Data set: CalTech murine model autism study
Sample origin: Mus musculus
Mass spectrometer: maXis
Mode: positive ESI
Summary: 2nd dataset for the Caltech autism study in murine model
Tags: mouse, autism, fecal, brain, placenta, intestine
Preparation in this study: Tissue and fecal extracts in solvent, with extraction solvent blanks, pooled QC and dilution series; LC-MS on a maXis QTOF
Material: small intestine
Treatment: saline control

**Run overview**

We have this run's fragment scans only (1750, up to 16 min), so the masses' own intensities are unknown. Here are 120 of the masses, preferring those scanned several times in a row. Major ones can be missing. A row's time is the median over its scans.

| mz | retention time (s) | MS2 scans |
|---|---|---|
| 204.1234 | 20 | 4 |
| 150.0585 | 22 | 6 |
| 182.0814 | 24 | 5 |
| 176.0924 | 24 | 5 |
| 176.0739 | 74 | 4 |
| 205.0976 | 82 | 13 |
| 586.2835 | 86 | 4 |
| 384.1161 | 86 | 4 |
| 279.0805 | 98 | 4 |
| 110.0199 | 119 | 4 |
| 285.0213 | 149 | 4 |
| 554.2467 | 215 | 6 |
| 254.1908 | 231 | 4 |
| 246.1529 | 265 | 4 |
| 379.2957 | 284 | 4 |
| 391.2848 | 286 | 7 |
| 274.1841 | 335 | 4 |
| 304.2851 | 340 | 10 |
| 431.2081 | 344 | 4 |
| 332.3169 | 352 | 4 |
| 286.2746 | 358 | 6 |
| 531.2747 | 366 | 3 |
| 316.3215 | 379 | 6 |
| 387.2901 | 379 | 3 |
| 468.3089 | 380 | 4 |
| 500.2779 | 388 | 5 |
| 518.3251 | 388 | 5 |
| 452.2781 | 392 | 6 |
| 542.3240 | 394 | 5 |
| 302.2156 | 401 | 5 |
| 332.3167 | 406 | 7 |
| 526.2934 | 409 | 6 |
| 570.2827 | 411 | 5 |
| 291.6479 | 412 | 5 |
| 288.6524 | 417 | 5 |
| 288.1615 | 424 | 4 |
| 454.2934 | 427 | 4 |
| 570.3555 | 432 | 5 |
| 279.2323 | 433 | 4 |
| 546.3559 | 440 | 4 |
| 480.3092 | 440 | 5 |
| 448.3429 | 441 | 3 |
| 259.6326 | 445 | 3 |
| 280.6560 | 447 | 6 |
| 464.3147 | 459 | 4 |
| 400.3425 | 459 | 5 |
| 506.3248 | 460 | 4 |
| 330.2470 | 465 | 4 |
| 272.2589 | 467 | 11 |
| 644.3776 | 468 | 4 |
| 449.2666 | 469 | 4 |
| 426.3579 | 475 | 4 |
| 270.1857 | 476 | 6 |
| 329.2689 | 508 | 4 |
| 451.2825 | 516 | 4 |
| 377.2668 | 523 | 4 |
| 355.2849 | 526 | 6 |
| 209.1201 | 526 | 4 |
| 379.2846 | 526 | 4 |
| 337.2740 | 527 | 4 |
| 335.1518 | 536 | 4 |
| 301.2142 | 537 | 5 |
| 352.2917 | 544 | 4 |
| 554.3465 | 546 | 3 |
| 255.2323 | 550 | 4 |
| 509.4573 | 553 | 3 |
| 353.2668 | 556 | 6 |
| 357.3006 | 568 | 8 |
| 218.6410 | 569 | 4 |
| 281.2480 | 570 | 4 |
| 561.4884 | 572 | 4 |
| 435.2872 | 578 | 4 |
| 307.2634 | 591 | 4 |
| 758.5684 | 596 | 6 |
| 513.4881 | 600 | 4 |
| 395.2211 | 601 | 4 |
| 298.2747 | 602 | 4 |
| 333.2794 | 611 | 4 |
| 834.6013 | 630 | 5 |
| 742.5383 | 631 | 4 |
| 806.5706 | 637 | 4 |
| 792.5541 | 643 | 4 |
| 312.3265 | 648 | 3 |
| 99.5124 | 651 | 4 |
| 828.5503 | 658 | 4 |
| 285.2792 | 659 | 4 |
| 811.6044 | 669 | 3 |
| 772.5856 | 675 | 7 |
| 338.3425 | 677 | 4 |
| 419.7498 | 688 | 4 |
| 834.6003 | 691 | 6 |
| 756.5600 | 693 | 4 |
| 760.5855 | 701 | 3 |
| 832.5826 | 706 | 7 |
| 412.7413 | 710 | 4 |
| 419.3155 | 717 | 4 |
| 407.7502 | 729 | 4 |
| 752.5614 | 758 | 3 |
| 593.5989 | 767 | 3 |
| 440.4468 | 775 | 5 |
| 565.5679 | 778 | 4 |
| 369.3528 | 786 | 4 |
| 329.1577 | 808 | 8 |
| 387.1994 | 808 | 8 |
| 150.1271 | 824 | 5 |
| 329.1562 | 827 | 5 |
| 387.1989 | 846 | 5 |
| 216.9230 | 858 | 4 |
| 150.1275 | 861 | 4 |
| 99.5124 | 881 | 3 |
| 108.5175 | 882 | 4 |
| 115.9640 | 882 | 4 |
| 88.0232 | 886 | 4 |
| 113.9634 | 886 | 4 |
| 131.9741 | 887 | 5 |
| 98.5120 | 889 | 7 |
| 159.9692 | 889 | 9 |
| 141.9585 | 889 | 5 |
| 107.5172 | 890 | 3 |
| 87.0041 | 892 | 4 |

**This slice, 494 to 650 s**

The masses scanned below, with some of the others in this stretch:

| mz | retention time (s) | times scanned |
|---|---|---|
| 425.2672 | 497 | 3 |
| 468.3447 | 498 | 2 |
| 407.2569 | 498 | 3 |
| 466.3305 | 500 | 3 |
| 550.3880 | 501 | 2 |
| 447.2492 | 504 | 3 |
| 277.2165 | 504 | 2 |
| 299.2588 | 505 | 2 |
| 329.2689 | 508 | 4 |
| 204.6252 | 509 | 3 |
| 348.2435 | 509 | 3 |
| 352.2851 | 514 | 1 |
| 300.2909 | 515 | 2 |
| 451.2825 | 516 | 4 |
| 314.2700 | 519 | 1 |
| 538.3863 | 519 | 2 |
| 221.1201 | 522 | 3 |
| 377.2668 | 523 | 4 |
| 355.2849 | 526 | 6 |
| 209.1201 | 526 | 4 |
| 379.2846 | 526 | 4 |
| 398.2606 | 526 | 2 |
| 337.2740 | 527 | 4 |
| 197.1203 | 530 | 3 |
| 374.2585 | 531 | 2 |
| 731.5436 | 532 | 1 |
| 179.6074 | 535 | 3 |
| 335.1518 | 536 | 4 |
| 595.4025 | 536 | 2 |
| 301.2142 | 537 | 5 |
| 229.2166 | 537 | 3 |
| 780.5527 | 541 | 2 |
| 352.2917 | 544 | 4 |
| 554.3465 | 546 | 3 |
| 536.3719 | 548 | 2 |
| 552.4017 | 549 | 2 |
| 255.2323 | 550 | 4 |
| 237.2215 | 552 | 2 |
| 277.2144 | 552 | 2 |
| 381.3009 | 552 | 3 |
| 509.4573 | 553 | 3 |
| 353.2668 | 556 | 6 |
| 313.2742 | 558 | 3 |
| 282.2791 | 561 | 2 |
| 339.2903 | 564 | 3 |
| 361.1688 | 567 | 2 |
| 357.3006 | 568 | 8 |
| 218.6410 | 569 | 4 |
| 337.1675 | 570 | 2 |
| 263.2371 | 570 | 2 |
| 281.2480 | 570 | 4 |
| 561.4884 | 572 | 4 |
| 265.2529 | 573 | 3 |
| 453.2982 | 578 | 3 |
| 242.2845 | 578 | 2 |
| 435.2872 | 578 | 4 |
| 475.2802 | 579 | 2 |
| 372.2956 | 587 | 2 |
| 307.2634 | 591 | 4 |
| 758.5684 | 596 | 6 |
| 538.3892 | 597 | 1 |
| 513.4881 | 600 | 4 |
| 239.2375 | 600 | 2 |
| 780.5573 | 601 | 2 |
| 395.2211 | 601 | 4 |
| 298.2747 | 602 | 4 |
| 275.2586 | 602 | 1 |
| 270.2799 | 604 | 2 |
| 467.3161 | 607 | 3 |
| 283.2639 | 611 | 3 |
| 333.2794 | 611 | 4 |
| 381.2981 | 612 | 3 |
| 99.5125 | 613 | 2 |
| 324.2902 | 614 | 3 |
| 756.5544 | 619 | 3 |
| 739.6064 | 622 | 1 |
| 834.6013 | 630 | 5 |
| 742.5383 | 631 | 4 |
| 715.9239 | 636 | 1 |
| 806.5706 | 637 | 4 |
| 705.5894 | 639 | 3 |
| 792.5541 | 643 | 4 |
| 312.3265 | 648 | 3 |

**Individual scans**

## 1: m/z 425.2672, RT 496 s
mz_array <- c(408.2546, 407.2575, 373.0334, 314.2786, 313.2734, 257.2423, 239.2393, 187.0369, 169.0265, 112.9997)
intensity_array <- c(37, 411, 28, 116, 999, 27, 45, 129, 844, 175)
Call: Tentatively CCCCCCCCCCCCCCCC(=O)OCC(O)COP(=O)(O)OC or a related isomer (C20H41O7P, [M+H]+). Confidence 0.67. Likely class: Glycerophospholipids.
Peak assignments: 112.9997 = CH6O4P+ | 169.0265 = C4H10O5P+ | 187.0369 = C4H12O6P+ | 313.2734 = C19H37O3+

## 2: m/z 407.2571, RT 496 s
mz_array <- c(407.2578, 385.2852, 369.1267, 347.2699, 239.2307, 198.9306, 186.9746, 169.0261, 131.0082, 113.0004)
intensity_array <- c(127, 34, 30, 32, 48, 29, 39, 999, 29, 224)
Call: Comes out with scan 1, and together they fit one molecule, C20H41O7P, as [M+H]+ there and [M+H-H2O]+ here. Going by this scan only: Formula candidates: C20H40O6P+, score 0.22. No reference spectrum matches.

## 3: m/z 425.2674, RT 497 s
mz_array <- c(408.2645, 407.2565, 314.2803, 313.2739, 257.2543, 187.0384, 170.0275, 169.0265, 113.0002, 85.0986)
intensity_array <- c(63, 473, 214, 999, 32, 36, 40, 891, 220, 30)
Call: Tentatively CCCCCCCCCCCCCCCC(=O)OCC(O)COP(=O)(O)OC or a related isomer (C20H41O7P, [M+H]+). Confidence 0.67.
Peak assignments: 113.0002 = CH6O4P+ | 169.0265 = C4H10O5P+ | 313.2739 = C19H37O3+ | 407.2565 = C20H40O6P+

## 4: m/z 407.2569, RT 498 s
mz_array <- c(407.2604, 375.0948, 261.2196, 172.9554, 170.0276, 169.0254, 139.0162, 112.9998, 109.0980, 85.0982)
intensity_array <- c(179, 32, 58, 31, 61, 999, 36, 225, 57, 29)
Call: Elutes with scan 1, and the two masses fit one molecule, C20H41O7P, as [M+H]+ there and [M+H-H2O]+ here. That would make the ion C20H40O6P+.
Peak assignments: 112.9998 = CH6O4P+ | 169.0254 = C4H10O5P+

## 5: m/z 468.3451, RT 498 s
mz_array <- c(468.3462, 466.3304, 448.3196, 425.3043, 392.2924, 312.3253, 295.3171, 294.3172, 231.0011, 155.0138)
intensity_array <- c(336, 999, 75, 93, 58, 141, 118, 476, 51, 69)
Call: Ion formula C23H51NO6P+; adduct and structure open. A better scan would help confirm this.

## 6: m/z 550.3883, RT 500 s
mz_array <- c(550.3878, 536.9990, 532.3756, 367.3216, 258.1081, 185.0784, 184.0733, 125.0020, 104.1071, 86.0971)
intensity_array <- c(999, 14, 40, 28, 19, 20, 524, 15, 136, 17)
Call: [M+H]+ of LPC 20:1, C28H56NO7P (rule-based lipid annotation). Double-bond position and branching are not determined.
Peak assignments: 104.1071 = C5H14NO+ | 184.0733 = C5H15NO4P+ | 367.3216 = C23H43O3+ | 532.3756 = C28H55NO6P+ | 550.3878 = precursor

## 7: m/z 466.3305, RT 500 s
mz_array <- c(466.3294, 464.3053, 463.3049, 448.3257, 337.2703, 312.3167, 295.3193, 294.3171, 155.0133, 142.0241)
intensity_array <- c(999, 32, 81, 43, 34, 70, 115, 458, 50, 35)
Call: Ion formula C23H49NO6P+; adduct and structure open.

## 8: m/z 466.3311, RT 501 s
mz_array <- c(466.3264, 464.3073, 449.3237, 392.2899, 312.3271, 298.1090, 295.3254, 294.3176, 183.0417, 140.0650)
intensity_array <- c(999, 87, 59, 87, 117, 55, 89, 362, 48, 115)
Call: Ion formula C23H49NO6P+; adduct and structure open. A better scan would help confirm this.

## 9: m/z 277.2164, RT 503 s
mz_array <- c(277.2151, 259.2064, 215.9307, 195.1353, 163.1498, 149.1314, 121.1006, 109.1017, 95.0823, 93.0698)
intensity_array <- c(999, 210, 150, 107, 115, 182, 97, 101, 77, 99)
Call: Ion formula C18H29O2+; adduct and structure open.

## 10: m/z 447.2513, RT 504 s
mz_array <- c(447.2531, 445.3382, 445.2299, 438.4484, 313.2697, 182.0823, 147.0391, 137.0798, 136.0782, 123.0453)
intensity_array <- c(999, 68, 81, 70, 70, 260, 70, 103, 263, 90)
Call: Formula: undetermined. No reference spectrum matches.

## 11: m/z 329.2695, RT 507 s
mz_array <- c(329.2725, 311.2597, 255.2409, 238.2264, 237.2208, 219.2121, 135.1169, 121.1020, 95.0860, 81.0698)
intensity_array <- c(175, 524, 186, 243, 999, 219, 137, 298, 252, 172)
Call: Ion formula C19H37O4+; adduct and structure open. A better scan would help confirm this. Confidence 0.97.
Peak assignments: 81.0698 = C6H9+ | 95.0860 = C7H11+ | 121.1020 = C9H13+ | 135.1169 = C10H15+ | 237.2208 = C16H29O+

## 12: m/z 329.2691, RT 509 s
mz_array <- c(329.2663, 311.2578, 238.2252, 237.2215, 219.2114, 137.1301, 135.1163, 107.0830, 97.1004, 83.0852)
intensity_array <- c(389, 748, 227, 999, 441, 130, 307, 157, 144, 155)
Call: Ion formula C19H37O4+; adduct and structure open. Confidence 1.00.
Peak assignments: 83.0852 = C6H11+ | 97.1004 = C7H13+ | 135.1163 = C10H15+ | 219.2114 = C16H27+ | 237.2215 = C16H29O+ | 311.2578 = C19H35O3+ | 329.2663 = precursor

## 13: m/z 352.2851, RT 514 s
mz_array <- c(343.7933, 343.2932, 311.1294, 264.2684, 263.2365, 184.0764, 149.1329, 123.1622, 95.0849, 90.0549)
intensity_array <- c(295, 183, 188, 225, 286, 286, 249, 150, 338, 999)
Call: Tentatively the lipid FA 18:2 amide of alanine (C21H37NO3, [M+H]+).

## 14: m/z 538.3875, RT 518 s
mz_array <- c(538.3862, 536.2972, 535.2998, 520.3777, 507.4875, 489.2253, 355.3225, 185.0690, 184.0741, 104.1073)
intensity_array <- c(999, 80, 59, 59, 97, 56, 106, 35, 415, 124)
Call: [M+H]+ of LPC 19:0, C27H56NO7P (rule-based lipid annotation). The spectrum gives chain length, not branching or attachment site.
Peak assignments: 104.1073 = C5H14NO+ | 184.0741 = C5H15NO4P+ | 355.3225 = C25H41N+• | 520.3777 = C27H55NO6P+ | 538.3862 = precursor

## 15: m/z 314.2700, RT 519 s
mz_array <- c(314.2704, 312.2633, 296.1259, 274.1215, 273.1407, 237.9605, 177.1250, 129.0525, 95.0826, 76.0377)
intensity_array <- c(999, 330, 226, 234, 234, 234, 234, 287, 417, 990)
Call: Tentative composition C18H36NO3+. Much of the strong signal is not assigned to this ion.

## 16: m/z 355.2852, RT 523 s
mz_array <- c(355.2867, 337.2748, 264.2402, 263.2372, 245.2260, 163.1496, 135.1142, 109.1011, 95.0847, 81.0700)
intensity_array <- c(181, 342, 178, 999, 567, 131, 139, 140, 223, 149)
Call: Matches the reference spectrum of MG 18:2: C21H38O4, ion [M+H]+. Compound class: monoacylglycerol.
Peak assignments: 81.0700 = C6H9+ | 95.0847 = C7H11+ | 109.1011 = C8H13+ | 245.2260 = C18H29+ | 263.2372 = C18H31O+ | 337.2748 = C21H37O3+ | 355.2867 = precursor

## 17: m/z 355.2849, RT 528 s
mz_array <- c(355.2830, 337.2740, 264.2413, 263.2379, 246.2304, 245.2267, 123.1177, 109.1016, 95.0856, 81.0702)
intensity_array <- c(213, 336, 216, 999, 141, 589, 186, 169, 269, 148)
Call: [M+H]+ of MG 18:2, C21H38O4; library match, given at the level the spectrum supports. Belongs to monoacylglycerol.
Peak assignments: 81.0702 = C6H9+ | 95.0856 = C7H11+ | 109.1016 = C8H13+ | 245.2267 = C18H29+ | 263.2379 = C18H31O+ | 337.2740 = C21H37O3+ | 355.2830 = precursor

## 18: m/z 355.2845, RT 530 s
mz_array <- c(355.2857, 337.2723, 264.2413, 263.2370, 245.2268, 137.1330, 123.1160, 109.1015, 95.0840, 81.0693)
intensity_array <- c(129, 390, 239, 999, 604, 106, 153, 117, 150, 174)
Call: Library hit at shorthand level: MG 18:2 | C21H38O4 | [M+H]+.
Peak assignments: 81.0693 = C6H9+ | 109.1015 = C8H13+ | 123.1160 = C9H15+ | 137.1330 = C10H17+ | 245.2268 = C18H29+ | 263.2370 = C18H31O+ | 337.2723 = C21H37O3+ | 355.2857 = precursor

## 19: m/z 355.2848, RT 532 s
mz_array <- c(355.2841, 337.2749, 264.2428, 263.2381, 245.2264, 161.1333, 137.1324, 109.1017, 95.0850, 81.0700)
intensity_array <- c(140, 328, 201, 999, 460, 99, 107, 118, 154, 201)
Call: Lipid MG 18:2 (C21H38O4, [M+H]+), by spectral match.
Peak assignments: 81.0700 = C6H9+ | 95.0850 = C7H11+ | 109.1017 = C8H13+ | 137.1324 = C10H17+ | 161.1333 = C12H17+ | 245.2264 = C18H29+ | 337.2749 = C21H37O3+ | 355.2841 = precursor

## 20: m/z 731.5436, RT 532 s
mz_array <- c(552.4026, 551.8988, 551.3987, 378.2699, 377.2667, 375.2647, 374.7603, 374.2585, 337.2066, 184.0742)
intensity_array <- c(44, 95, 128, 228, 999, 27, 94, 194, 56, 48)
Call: [2M+Na]+ of MG 18:2, C21H38O4. This ion alone may not settle the call. Confidence 0.91.

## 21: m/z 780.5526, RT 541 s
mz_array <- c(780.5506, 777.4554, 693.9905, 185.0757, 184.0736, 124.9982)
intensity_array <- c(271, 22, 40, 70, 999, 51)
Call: Lipid: PC 36:5 (C44H78NO8P, [M+H]+).
Peak assignments: 184.0736 = C5H15NO4P+ | 780.5506 = precursor

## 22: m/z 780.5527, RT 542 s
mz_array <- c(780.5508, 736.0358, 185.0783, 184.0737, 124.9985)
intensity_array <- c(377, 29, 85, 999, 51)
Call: PC 36:5, C44H78NO8P, [M+H]+; phosphatidylcholine by its class-specific fragments.
Peak assignments: 184.0737 = C5H15NO4P+ | 780.5508 = precursor

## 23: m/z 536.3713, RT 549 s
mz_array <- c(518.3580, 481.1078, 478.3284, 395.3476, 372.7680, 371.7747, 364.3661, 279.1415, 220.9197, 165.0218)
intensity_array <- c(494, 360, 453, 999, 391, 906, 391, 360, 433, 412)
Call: Tentative composition C27H55NO7P+. A better scan would help confirm this.

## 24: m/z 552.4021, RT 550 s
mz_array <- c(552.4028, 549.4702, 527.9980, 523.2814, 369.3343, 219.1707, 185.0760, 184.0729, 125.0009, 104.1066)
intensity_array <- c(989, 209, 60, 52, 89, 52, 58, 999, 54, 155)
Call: LPC 20:0, C28H58NO7P, [M+H]+; lysophosphatidylcholine by its class-specific fragments.
Peak assignments: 104.1066 = C5H14NO+ | 184.0729 = C5H15NO4P+ | 552.4028 = precursor

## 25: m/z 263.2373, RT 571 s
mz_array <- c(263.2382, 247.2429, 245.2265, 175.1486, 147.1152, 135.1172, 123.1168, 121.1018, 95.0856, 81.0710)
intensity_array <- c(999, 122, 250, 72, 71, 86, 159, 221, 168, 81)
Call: Ion formula C18H31O+; adduct and structure open. May be an in-source fragment. Confidence 1.00.
Peak assignments: 95.0856 = C7H11+ | 121.1018 = C9H13+ | 123.1168 = C9H15+ | 135.1172 = C10H15+ | 175.1486 = C13H19+ | 245.2265 = C18H29+ | 263.2382 = precursor

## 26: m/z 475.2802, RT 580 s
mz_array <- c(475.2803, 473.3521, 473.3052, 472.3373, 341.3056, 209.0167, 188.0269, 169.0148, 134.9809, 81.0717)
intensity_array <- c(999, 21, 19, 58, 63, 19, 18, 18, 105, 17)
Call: C22H45NaO7P+; most likely C22H45O7P as [M+Na]+. No structure assigned.

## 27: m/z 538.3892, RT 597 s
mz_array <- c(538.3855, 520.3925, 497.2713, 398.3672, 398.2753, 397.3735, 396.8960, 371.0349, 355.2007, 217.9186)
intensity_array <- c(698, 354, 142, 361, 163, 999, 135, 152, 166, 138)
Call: Tentative composition C27H57NO7P+. A better scan would help confirm this.

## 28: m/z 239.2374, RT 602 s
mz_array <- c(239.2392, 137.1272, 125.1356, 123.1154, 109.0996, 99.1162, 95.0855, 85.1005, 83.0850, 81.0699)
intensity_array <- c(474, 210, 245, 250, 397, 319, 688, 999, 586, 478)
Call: Ion formula C16H31O+; adduct and structure open. May be an in-source fragment. Confidence 1.00.
Peak assignments: 81.0699 = C6H9+ | 83.0850 = C6H11+ | 85.1005 = C6H13+ | 95.0855 = C7H11+ | 99.1162 = C7H15+ | 239.2392 = precursor

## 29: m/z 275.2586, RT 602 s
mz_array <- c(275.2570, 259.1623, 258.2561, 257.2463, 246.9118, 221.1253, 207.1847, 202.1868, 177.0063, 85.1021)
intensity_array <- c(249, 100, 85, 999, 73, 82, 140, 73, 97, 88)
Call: Ion formula C16H35O3+; adduct and structure open. May be an in-source fragment. Confidence 0.94.
Peak assignments: 85.1021 = C6H13+ | 257.2463 = C16H33O2+ | 275.2570 = precursor

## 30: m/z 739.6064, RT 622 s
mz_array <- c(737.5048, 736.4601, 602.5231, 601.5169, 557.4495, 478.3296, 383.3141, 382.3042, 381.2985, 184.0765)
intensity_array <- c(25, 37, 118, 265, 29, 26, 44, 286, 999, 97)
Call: Ion formula C42H84NaO8+; adduct and structure open. Confidence 0.96.
Peak assignments: 601.5169 = C39H69O4+

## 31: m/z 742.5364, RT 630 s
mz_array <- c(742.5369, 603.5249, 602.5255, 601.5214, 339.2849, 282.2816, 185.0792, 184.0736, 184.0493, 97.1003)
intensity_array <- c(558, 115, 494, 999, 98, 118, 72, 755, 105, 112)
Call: Tentative composition C41H77NO8P+. Confidence 0.84. Likely class: Glycerophospholipids.
Peak assignments: 97.1003 = C7H13+ | 184.0736 = C5H15NO4P+ | 601.5214 = C39H69O4+ | 742.5369 = precursor

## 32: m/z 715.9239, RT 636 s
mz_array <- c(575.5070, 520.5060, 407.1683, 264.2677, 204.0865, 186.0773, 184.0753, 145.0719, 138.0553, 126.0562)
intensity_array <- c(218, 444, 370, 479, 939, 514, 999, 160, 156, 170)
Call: Small ions: 138.0553 C7H8NO2+. Formula: undetermined. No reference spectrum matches.

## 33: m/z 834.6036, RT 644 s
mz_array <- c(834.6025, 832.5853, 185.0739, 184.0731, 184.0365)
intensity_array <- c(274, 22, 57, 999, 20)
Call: Fragments are those of a phosphatidylcholine. Mass fits PC 40:6, C48H84NO8P, as [M+H]+.
Peak assignments: 184.0731 = C5H15NO4P+ | 834.6025 = precursor

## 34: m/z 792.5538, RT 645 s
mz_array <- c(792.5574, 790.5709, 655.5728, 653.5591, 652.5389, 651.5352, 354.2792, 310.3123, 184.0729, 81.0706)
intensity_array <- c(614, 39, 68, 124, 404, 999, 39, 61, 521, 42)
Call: Ion formula C45H79NO8P+; adduct and structure open. Confidence 0.97. Likely class: Glycerophospholipids.
Peak assignments: 81.0706 = C6H9+ | 184.0729 = C5H15NO4P+ | 651.5352 = C43H71O4+ | 792.5574 = precursor

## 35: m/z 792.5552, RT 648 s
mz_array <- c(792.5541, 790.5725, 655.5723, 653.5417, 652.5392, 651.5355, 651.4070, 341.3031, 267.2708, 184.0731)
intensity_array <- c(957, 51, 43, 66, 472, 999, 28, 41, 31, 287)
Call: Ion formula C45H79NO8P+; adduct and structure open. Confidence 1.00.
Peak assignments: 184.0731 = C5H15NO4P+ | 341.3031 = C21H41O3+ | 651.5355 = C43H71O4+ | 792.5541 = precursor

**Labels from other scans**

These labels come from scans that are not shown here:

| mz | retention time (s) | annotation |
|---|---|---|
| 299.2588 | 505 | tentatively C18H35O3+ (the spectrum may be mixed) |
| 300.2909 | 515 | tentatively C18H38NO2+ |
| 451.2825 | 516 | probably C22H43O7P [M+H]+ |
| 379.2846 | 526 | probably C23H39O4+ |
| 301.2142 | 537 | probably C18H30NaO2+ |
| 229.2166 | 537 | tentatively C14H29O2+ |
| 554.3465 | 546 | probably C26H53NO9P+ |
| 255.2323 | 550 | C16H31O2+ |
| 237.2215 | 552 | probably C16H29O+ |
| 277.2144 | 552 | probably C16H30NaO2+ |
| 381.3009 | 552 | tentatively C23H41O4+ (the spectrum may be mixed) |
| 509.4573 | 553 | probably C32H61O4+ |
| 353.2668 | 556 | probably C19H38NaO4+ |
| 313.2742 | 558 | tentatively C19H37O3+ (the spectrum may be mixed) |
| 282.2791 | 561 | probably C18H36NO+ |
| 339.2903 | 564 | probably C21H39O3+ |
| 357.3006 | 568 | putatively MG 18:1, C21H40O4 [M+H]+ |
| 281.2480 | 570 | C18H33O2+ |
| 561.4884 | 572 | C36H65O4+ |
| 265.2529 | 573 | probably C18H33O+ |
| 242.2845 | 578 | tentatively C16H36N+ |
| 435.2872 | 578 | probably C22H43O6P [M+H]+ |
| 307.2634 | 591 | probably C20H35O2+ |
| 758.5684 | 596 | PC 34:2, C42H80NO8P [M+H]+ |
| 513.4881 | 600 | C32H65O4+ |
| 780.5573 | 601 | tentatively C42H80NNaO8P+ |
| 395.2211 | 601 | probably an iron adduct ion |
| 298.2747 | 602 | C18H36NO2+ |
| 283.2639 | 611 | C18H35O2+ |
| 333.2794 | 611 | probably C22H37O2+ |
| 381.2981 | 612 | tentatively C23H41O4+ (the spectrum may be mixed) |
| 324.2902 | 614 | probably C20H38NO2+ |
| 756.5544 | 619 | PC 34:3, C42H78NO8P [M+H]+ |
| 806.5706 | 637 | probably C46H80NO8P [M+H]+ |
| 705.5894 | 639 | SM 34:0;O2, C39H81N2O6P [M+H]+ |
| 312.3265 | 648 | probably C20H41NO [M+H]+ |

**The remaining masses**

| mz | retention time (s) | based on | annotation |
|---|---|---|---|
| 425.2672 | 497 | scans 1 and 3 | tentatively CCCCCCCCCCCCCCCC(=O)OCC(O)COP(=O)(O)OC or an isomer, C20H41O7P [M+H]+ |
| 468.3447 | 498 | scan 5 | probably C23H51NO6P+ |
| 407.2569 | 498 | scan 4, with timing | probably [M+H-H2O]+ of the molecule that gives 425.2672 (tentatively CCCCCCCCCCCCCCCC(=O)OCC(O)COP(=O)(O)OC or an isomer) |
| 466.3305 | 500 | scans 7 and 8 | probably C23H49NO6P+ |
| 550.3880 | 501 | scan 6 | LPC 20:1, C28H56NO7P [M+H]+ |
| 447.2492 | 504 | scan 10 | unknown |
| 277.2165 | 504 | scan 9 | probably C18H29O2+ |
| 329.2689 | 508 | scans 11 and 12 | probably C19H37O4+ |
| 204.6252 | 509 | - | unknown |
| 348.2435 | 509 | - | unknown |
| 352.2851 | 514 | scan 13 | tentatively FA 18:2 amide of alanine, C21H37NO3 [M+H]+ |
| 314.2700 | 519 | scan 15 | tentatively C18H36NO3+ (the spectrum may be mixed) |
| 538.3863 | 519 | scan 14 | LPC 19:0, C27H56NO7P [M+H]+ |
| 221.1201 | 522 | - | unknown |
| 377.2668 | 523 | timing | probably [M+Na]+ of the molecule that gives 355.2849 (putatively MG 18:2) |
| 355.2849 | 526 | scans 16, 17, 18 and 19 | putatively MG 18:2, C21H38O4 [M+H]+ |
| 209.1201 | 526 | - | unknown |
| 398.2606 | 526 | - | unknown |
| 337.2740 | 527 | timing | probably [M+H-H2O]+ of the molecule that gives 731.5436 (likely MG 18:2) |
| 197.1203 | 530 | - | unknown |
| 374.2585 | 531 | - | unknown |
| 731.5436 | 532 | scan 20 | likely MG 18:2, C21H38O4 [2M+Na]+ |
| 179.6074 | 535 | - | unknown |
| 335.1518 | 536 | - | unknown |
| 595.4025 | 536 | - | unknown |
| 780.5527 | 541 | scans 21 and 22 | PC 36:5, C44H78NO8P [M+H]+ |
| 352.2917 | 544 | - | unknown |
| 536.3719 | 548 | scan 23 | tentatively C27H55NO7P+ |
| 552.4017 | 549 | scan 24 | LPC 20:0, C28H58NO7P [M+H]+ |
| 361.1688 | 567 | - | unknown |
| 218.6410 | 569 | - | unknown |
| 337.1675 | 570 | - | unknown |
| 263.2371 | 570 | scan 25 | C18H31O+ |
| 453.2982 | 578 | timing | probably [M+H]+ of the molecule that gives 475.2802 (C22H45O7P) |
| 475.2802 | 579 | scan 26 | probably C22H45O7P [M+Na]+ |
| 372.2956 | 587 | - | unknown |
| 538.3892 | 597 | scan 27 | tentatively C27H57NO7P+ |
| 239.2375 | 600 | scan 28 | C16H31O+ |
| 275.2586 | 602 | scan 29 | probably C16H35O3+ |
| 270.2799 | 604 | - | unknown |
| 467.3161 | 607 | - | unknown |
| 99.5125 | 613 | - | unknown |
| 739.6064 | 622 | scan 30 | C42H84NaO8+ |
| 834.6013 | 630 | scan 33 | PC 40:6, C48H84NO8P [M+H]+ |
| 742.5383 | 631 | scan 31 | tentatively C41H77NO8P+ |
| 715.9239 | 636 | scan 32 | unknown |
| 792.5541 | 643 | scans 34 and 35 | C45H79NO8P+ |

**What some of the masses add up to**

- At 497 s, 2 masses probably come from one molecule, tentatively CCCCCCCCCCCCCCCC(=O)OCC(O)COP(=O)(O)OC or an isomer (C20H41O7P): 425.2672 [M+H]+ and 407.2569 [M+H-H2O]+.
- At 526 s, 2 masses probably come from one molecule, putatively MG 18:2 (C21H38O4): 355.2849 [M+H]+ and 377.2668 [M+Na]+.
- At 532 s, 2 masses probably come from one molecule, likely MG 18:2 (C21H38O4): 731.5436 [2M+Na]+ and 337.2740 [M+H-H2O]+.
- At 579 s, 2 masses probably come from one molecule, C22H45O7P: 475.2802 [M+Na]+ and 453.2982 [M+H]+.